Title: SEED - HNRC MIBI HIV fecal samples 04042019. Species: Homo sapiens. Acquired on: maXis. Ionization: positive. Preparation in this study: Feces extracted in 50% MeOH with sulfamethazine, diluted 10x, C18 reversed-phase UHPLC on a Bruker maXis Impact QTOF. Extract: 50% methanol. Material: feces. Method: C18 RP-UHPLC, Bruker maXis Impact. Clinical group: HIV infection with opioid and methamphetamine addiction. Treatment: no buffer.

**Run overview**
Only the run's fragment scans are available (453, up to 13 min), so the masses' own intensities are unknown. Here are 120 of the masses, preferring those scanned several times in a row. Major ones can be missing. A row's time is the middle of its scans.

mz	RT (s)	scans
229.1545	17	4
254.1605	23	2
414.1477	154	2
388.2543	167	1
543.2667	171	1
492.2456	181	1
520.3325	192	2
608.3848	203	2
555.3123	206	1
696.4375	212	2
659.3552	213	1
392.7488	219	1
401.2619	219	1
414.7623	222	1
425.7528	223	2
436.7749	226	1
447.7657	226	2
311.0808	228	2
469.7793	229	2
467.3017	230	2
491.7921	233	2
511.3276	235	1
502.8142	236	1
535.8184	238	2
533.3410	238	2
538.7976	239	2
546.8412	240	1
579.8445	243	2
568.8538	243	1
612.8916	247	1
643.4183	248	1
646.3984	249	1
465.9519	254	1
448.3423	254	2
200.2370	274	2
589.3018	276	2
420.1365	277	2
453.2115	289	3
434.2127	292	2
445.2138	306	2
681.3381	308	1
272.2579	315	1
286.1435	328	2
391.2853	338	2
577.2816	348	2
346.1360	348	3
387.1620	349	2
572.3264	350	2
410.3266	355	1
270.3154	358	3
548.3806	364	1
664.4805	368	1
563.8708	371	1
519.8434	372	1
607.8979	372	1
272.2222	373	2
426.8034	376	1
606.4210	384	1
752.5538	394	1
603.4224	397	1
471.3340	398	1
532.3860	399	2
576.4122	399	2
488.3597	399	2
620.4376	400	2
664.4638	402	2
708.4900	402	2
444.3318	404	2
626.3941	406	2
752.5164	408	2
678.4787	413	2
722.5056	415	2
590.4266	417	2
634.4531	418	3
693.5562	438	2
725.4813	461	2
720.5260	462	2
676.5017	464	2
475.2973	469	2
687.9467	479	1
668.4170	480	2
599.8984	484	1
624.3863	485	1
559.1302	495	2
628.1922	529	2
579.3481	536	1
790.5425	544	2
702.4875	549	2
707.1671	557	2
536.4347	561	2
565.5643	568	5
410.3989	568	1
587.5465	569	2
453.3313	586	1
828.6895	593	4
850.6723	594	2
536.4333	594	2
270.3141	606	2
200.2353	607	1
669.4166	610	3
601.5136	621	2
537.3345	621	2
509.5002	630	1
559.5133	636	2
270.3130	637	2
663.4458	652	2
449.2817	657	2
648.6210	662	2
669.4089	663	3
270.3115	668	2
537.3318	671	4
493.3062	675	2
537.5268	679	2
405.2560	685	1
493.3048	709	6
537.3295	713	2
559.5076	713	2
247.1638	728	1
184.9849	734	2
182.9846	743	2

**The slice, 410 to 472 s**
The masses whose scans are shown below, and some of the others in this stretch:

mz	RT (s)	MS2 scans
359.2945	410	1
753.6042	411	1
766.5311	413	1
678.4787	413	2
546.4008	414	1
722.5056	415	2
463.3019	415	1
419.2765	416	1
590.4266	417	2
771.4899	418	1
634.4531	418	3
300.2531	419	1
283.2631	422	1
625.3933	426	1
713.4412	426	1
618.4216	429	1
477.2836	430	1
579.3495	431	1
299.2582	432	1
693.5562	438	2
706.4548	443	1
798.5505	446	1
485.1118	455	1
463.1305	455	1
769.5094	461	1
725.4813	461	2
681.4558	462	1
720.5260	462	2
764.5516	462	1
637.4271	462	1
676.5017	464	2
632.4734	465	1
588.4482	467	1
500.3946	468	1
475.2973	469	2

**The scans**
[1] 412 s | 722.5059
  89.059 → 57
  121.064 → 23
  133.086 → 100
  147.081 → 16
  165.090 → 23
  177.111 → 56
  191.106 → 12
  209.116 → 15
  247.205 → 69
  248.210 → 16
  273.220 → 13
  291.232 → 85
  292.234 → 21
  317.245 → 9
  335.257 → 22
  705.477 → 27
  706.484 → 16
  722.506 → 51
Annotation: Tentatively CCCCCCCCCc1ccc(OCCOCCOCCOCCOCCOCCOCCOCCOCCOCCOCCO)cc1 or a related isomer (C37H68O12, [M+NH4]+). Confidence 0.52.
Peak assignments: 89.059 = C4H9O2+; 121.064 = C8H9O+; 133.086 = C6H13O3+; 147.081 = C10H11O+; 165.090 = C10H13O2+; 177.111 = C8H17O4+; 191.106 = C12H15O2+; 209.116 = C12H17O3+; 247.205 = C17H27O+; 273.220 = C19H29O+; 317.245 = C21H33O2+; 335.257 = C21H35O3+; 705.477 = C37H69O12+; 722.506 = C37H72NO12+ (precursor)
Chance of each structure for C37H68O12 [M+NH4]+: CCCCCCCCCc1ccc(OCCOCCOCCOCCOCCOCCOCCOCCOCCOCCOCCO)cc1 (0.27); CCCCCCC(C)(C)c1ccc(OCCOCCOCCOCCOCCOCCOCCOCCOCCOCCOCCO)cc1 (0.14); CCC(C)CCC(CC)c1ccc(OCCOCCOCCOCCOCCOCCOCCOCCOCCOCCOCCO)cc1 (0.03); something else (0.56)

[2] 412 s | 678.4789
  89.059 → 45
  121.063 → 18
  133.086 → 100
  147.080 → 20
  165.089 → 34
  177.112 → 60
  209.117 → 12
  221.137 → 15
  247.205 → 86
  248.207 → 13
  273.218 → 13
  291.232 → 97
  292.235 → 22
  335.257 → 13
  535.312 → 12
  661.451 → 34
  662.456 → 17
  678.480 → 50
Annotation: Tentatively CCCCCCCCCc1ccc(OCCOCCOCCOCCOCCOCCOCCOCCOCCOCCO)cc1 or a related isomer (C35H64O11, [M+NH4]+). Confidence 0.51.
Peak assignments: 89.059 = C4H9O2+; 133.086 = C6H13O3+; 147.080 = C10H11O+; 177.112 = C8H17O4+; 209.117 = C12H17O3+; 221.137 = C10H21O5+; 247.205 = C17H27O+; 291.232 = C19H31O2+; 335.257 = C21H35O3+; 661.451 = C35H65O11+; 678.480 = C35H68NO11+ (precursor)
Chance of each structure for C35H64O11 [M+NH4]+: CCCCCCCCCc1ccc(OCCOCCOCCOCCOCCOCCOCCOCCOCCOCCO)cc1 (0.27); CCCCCCC(C)(C)c1ccc(OCCOCCOCCOCCOCCOCCOCCOCCOCCOCCO)cc1 (0.16); CC(C)CC(C)CC(C)c1ccc(OCCOCCOCCOCCOCCOCCOCCOCCOCCOCCO)cc1 (0.04); something else (0.53)

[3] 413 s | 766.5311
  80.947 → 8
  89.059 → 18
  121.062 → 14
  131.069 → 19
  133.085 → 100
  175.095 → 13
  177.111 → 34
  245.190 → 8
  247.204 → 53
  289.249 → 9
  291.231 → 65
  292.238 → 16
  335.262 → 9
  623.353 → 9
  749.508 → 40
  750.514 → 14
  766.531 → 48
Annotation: Ion formula probably C39H76NO13+. Confidence 0.59.
Peak assignments: 89.059 = C4H9O2+; 131.069 = C6H11O3+; 133.085 = C6H13O3+; 175.095 = C8H15O4+; 177.111 = C8H17O4+; 245.190 = C17H25O+; 247.204 = C17H27O+; 291.231 = C19H31O2+; 292.238 = C19H32O2+•; 766.531 = C39H76NO13+ (precursor)
Chance of each structure for C39H72O13 [M+NH4]+: CCCCCCCCCc1ccc(OCCOCCOCCOCCOCCOCCOCCOCCOCCOCCOCCOCCO)cc1 (0.48); something else (0.52)

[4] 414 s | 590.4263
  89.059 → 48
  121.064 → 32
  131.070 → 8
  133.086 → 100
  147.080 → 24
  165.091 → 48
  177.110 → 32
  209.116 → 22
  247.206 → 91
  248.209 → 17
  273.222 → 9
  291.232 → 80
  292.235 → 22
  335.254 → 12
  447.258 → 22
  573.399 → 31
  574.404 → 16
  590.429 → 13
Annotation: Tentatively CCCCCCCCCc1ccc(OCCOCCOCCOCCOCCOCCOCCOCCO)cc1 or a related isomer (C31H56O9, [M+NH4]+). Confidence 0.52. Class: Phenol ethers.
Peak assignments: 121.064 = C8H9O+; 131.070 = C6H11O3+; 147.080 = C10H11O+; 165.091 = C10H13O2+; 209.116 = C12H17O3+; 247.206 = C17H27O+; 273.222 = C19H29O+; 291.232 = C19H31O2+; 447.258 = C22H39O9+; 573.399 = C31H57O9+; 590.429 = C31H60NO9+ (precursor)
Chance of each structure for C31H56O9 [M+NH4]+: CCCCCCCCCc1ccc(OCCOCCOCCOCCOCCOCCOCCOCCO)cc1 (0.30); CCCCCCC(C)(C)c1ccc(OCCOCCOCCOCCOCCOCCOCCOCCO)cc1 (0.20); something else (0.50)

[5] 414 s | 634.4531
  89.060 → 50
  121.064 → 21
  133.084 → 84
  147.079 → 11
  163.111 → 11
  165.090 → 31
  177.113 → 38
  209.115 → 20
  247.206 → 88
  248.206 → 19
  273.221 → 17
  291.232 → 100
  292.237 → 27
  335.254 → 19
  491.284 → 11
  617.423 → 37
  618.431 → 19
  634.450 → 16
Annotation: Composition C33H64NO10+; not identified further. Confidence 1.00. Class: Phenol ethers.
Peak assignments: 89.060 = C4H9O2+; 121.064 = C8H9O+; 133.084 = C6H13O3+; 147.079 = C10H11O+; 163.111 = C11H15O+; 165.090 = C10H13O2+; 177.113 = C11H15NO+•; 273.221 = C19H29O+; 291.232 = C19H31O2+; 491.284 = C24H43O10+; 617.423 = C33H61O10+; 634.450 = C33H64NO10+ (precursor)

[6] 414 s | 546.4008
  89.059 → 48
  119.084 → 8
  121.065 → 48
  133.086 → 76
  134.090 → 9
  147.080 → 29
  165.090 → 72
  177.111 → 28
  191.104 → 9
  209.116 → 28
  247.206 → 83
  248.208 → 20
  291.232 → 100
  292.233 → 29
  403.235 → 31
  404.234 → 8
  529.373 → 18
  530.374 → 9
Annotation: Tentatively CCCCCCCCCc1ccc(OCCOCCOCCOCCOCCOCCOCCO)cc1 or a related isomer (C29H52O8, [M+NH4]+). Confidence 0.52. Class: Benzene and substituted derivatives.
Peak assignments: 121.065 = C8H9O+; 147.080 = C10H11O+; 165.090 = C10H13O2+; 209.116 = C12H17O3+; 247.206 = C17H27O+; 291.232 = C19H31O2+; 529.373 = C29H53O8+
Chance of each structure for C29H52O8 [M+NH4]+: CCCCCCCCCc1ccc(OCCOCCOCCOCCOCCOCCOCCO)cc1 (0.22); CCCCCCC(C)(C)c1ccc(OCCOCCOCCOCCOCCOCCOCCO)cc1 (0.18); something else (0.60)

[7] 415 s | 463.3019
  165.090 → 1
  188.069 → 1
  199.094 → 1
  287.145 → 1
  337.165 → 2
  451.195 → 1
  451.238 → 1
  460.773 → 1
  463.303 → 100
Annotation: Ion formula probably C25H44NaO6+. This scan alone may not settle the call.

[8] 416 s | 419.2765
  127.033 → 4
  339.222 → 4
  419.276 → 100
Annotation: Ion formula probably C23H40NaO5+. This scan alone may not settle the call.

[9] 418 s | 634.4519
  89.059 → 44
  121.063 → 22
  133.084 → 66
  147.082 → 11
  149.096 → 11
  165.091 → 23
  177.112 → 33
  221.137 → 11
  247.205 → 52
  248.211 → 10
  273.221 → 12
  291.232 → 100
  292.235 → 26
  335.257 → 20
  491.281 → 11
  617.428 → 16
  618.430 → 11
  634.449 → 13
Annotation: [M+NH4]+ of C33H60O10; best candidate, uncertain: Nonoxynol-9, CCCCCCCCCc1ccc(OCCOCCOCCOCCOCCOCCOCCOCCOCCO)cc1. Confidence 0.53. Class: Phenol ethers.
Peak assignments: 89.059 = C4H9O2+; 149.096 = C10H13O+; 165.091 = C10H13O2+; 177.112 = C8H17O4+; 221.137 = C10H21O5+; 247.205 = C17H27O+; 273.221 = C19H29O+; 291.232 = C19H31O2+; 335.257 = C21H35O3+; 491.281 = C24H43O10+; 634.449 = C33H64NO10+ (precursor)
Chance of each structure for C33H60O10 [M+NH4]+: Nonoxynol-9, CCCCCCCCCc1ccc(OCCOCCOCCOCCOCCOCCOCCOCCOCCO)cc1 (0.53); CCC(C)CCC(CC)c1ccc(OCCOCCOCCOCCOCCOCCOCCOCCOCCO)cc1 (0.07); CCC(C)CC(C)(CC)c1ccc(OCCOCCOCCOCCOCCOCCOCCOCCOCCO)cc1 (0.06); CCCCCCC(C)(C)c1ccc(OCCOCCOCCOCCOCCOCCOCCOCCOCCO)cc1 (0.05); something else (0.29)

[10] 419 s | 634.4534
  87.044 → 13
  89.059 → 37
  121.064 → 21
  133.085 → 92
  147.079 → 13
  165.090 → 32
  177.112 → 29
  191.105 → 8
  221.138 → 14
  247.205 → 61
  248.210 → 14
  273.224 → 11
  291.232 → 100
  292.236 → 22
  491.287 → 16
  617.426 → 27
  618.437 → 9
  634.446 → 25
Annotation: Tentative: Nonoxynol-9 (C33H60O10, [M+NH4]+), CCCCCCCCCc1ccc(OCCOCCOCCOCCOCCOCCOCCOCCOCCO)cc1, or a close isomer. (Phenol ethers).
Peak assignments: 87.044 = C4H7O2+; 89.059 = C4H9O2+; 121.064 = C8H9O+; 133.085 = C6H13O3+; 165.090 = C10H13O2+; 177.112 = C8H17O4+; 191.105 = C12H15O2+; 221.138 = C10H21O5+; 247.205 = C17H27O+; 291.232 = C19H31O2+; 617.426 = C33H61O10+; 634.446 = C33H64NO10+ (precursor)

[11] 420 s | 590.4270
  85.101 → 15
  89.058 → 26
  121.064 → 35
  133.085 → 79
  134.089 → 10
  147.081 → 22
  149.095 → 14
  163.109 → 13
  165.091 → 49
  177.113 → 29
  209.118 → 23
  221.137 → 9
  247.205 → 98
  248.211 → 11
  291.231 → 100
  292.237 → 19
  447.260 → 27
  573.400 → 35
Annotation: Composition C31H60NO9+; not identified further. Confidence 1.00. Class: Benzene and substituted derivatives.
Peak assignments: 85.101 = C6H13+; 121.064 = C8H9O+; 147.081 = C10H11O+; 149.095 = C10H13O+; 165.091 = C10H13O2+; 209.118 = C15H15N+•; 247.205 = C17H27O+; 291.231 = C19H31O2+; 447.260 = C22H39O9+; 573.400 = C31H57O9+

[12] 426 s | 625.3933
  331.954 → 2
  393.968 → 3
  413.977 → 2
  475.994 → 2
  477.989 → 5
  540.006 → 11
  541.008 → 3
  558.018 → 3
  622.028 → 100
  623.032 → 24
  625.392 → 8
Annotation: Composition C32H58NaO10+; not identified further. Another ion of the same compound would help confirm this. Some main peaks are unassigned, so the spectrum may be mixed.

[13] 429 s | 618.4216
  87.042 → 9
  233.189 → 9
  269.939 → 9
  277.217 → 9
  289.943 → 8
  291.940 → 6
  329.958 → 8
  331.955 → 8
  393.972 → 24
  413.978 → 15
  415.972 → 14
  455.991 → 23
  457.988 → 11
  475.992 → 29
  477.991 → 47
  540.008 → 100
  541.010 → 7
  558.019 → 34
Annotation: Composition C32H60NO10+; not identified further. Some main peaks are unassigned, so the spectrum may be mixed.

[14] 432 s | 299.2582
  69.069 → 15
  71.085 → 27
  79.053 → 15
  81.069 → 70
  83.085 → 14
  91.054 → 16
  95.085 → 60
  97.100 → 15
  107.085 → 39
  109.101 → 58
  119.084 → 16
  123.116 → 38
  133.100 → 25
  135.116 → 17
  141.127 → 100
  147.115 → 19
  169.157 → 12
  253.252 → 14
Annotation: [M+H]+ of C18H34O3; best candidate, uncertain: 10-Oxooctadecanoic acid, CCCCCCCCC(=O)CCCCCCCCC(=O)O. Confidence 0.64. Class: Fatty Acyls.
Peak assignments: 69.069 = C5H9+; 71.085 = C5H11+; 79.053 = C6H7+; 81.069 = C6H9+; 83.085 = C6H11+; 91.054 = C7H7+; 95.085 = C7H11+; 97.100 = C7H13+; 107.085 = C8H11+; 109.101 = C8H13+; 123.116 = C9H15+; 133.100 = C10H13+; 135.116 = C10H15+; 141.127 = C9H17O+; 147.115 = C11H15+; 169.157 = C11H21O+; 253.252 = C17H33O+
Chance of each structure for C18H34O3 [M+H]+: 10-Oxooctadecanoic acid, CCCCCCCCC(=O)CCCCCCCCC(=O)O (0.64); something else (0.36)

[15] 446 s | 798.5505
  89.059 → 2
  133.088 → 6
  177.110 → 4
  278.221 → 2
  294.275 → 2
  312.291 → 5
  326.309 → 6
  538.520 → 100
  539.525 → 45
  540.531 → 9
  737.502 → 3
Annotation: Likely formula C40H80NO12P ([M+H]+, ion C40H81NO12P+). Confidence 0.97. Class: Sphingolipids.

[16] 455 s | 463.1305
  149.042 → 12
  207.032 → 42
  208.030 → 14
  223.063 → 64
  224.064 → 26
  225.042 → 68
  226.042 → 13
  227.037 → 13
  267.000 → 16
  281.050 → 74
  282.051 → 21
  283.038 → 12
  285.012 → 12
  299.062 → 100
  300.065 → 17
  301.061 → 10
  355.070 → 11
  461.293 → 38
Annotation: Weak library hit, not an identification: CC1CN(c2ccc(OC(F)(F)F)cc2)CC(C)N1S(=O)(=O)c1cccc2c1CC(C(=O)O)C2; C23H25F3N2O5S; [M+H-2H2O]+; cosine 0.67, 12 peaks.

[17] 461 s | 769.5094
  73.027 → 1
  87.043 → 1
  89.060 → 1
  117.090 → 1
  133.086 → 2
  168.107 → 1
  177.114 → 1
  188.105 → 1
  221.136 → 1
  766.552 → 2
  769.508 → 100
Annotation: Ion formula probably C40H74NaO12+. Another ion of the same compound would help confirm this.

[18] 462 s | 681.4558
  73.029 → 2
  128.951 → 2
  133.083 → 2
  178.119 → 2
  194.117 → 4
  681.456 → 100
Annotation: Composition C36H66NaO10+; not identified further. Another ion of the same compound would help confirm this.

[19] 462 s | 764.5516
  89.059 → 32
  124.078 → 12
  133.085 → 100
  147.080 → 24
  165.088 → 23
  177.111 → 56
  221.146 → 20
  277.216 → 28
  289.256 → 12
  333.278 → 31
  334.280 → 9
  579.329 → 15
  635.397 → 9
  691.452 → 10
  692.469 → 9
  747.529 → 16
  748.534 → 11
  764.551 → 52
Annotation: Likely formula C40H74O12 ([M+NH4]+, ion C40H78NO12+). Confidence 0.90. Class: Benzene and substituted derivatives.
Peak assignments: 89.059 = C4H9O2+; 133.085 = C6H13O3+; 147.080 = C10H11O+; 177.111 = C8H17O4+; 277.216 = C18H29O2+; 333.278 = C22H37O2+; 635.397 = C32H59O12+; 764.551 = C40H78NO12+ (precursor)

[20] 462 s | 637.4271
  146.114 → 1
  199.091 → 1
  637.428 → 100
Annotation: Composition C34H62NaO9+; not identified further. Another ion of the same compound would help confirm this.

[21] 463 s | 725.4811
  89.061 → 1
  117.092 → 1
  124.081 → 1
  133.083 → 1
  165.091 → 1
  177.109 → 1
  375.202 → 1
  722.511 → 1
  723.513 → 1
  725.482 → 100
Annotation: Composition C38H70NaO11+; not identified further. Another ion of the same compound would help confirm this.

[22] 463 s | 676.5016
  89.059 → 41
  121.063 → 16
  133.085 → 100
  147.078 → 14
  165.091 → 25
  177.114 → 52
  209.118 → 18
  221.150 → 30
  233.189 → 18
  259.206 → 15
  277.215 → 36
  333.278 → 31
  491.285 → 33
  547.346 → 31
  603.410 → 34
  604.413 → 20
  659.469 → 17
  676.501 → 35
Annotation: Composition C36H70NO10+; not identified further. Confidence 0.97. Class: Benzene and substituted derivatives.
Peak assignments: 165.091 = C10H13O2+; 209.118 = C15H15N+•; 233.189 = C16H25O+; 259.206 = C18H27O+; 277.215 = C18H29O2+; 333.278 = C22H37O2+; 491.285 = C24H43O10+; 547.346 = C28H51O10+; 603.410 = C32H59O10+; 659.469 = C36H67O10+; 676.501 = C36H70NO10+ (precursor)

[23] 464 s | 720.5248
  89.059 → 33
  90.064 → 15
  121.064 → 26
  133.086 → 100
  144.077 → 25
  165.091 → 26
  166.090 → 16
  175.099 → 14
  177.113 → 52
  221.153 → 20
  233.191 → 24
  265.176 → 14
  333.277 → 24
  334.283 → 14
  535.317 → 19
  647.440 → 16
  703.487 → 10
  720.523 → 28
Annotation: Ion formula probably C38H74NO11+. Confidence 0.90. Class: Benzene and substituted derivatives. This scan alone may not settle the call.
Peak assignments: 121.064 = C8H9O+; 165.091 = C10H13O2+; 175.099 = C11H13NO+•; 221.153 = C14H21O2+; 333.277 = C22H37O2+; 720.523 = C38H74NO11+ (precursor)

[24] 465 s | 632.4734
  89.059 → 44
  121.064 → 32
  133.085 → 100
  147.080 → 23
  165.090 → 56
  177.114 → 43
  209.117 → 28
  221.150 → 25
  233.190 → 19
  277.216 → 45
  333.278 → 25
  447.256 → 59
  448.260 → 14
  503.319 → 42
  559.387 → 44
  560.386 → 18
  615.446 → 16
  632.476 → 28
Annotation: Composition C34H66NO9+; not identified further. Confidence 0.99. Class: Benzene and substituted derivatives.
Peak assignments: 121.064 = C8H9O+; 147.080 = C10H11O+; 165.090 = C10H13O2+; 209.117 = C12H17O3+; 233.190 = C16H25O+; 277.216 = C18H29O2+; 333.278 = C22H37O2+; 447.256 = C22H39O9+; 503.319 = C26H47O9+; 615.446 = C34H63O9+; 632.476 = C34H66NO9+ (precursor)

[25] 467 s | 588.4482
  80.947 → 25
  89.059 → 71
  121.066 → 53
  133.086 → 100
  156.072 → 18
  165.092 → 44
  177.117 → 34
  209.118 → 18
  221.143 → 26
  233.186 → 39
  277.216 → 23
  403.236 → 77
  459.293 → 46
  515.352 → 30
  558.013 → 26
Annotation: Composition C32H62NO8+; not identified further. This scan alone may not settle the call.

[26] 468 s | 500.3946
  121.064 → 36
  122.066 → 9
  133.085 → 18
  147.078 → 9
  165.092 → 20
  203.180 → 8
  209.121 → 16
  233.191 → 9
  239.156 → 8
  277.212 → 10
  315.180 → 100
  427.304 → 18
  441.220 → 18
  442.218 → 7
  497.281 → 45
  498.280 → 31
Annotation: Likely formula C28H50O6 ([M+NH4]+, ion C28H54NO6+). Confidence 0.93. Class: Benzene and substituted derivatives.
Peak assignments: 121.064 = C8H9O+; 315.180 = C16H27O6+; 427.304 = C24H43O6+
Chance of each structure for C28H50O6 [M+NH4]+: CC(C)(C)CC(C)(C)c1ccc(OCCOCCOCCOCCOCCOC(C)(C)C)cc1 (in silico) (0.17); something else (0.83)

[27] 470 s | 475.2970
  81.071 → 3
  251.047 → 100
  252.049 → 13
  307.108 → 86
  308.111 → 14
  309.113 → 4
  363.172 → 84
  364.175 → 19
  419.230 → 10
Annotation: Likely formula C28H43O4P ([M+H]+, ion C28H44O4P+). Confidence 0.90. Class: Organic phosphoric acids and derivatives.
Peak assignments: 307.108 = C16H20O4P+; 363.172 = C20H28O4P+

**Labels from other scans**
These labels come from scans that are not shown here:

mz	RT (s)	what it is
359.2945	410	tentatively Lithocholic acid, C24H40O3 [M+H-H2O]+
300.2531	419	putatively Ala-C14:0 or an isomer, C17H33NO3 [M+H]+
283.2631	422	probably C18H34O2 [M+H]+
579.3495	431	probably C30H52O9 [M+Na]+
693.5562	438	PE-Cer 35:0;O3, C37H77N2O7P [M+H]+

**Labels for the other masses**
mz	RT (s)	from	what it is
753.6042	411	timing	probably [2M+H]+ of the molecule that gives 359.2945 (tentatively Lithocholic acid)
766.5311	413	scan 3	tentatively C39H76NO13+, in a PEG-type series, so probably a contaminant
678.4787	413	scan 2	tentatively CCCCCCCCCc1ccc(OCCOCCOCCOCCOCCOCCOCCOCCOCCOCCO)cc1 or an isomer, C35H64O11 [M+NH4]+, usually a lab contaminant
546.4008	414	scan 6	tentatively CCCCCCCCCc1ccc(OCCOCCOCCOCCOCCOCCOCCO)cc1 or an isomer, C29H52O8 [M+NH4]+, usually a lab contaminant
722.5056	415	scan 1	tentatively CCCCCCCCCc1ccc(OCCOCCOCCOCCOCCOCCOCCOCCOCCOCCOCCO)cc1 or an isomer, C37H68O12 [M+NH4]+, usually a lab contaminant
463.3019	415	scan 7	tentatively C25H44NaO6+
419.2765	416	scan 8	tentatively C23H40NaO5+
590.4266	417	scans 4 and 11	tentatively CCCCCCCCCc1ccc(OCCOCCOCCOCCOCCOCCOCCOCCO)cc1 or an isomer, C31H56O9 [M+NH4]+, usually a lab contaminant
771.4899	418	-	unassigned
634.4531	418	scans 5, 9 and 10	tentatively Nonoxynol-9, C33H60O10 [M+NH4]+, usually a lab contaminant
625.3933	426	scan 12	probably C32H58NaO10+ (the spectrum may be mixed)
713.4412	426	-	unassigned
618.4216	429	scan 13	probably C32H60NO10+ (the spectrum may be mixed)
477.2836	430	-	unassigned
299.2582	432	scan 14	tentatively 10-Oxooctadecanoic acid, C18H34O3 [M+H]+
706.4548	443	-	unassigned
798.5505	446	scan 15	probably C40H80NO12P [M+H]+
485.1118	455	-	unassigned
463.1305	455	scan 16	unassigned
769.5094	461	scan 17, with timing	probably [M+Na]+ of the molecule that gives 764.5516 (C40H74O12)
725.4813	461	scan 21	probably C38H70NaO11+
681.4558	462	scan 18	probably C36H66NaO10+
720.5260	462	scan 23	tentatively C38H74NO11+
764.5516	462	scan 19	probably C40H74O12 [M+NH4]+
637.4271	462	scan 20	probably C34H62NaO9+
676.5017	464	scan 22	C36H70NO10+
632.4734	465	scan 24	C34H66NO9+
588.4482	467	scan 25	probably C32H62NO8+
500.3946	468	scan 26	probably C28H50O6 [M+NH4]+
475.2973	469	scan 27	probably C28H43O4P [M+H]+

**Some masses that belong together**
- At 410 s, 2 masses probably come from one molecule, tentatively Lithocholic acid (C24H40O3): 359.2945 [M+H-H2O]+ and 753.6042 [2M+H]+.
- At 462 s, 2 masses probably come from one molecule, C40H74O12: 764.5516 [M+NH4]+ and 769.5094 [M+Na]+.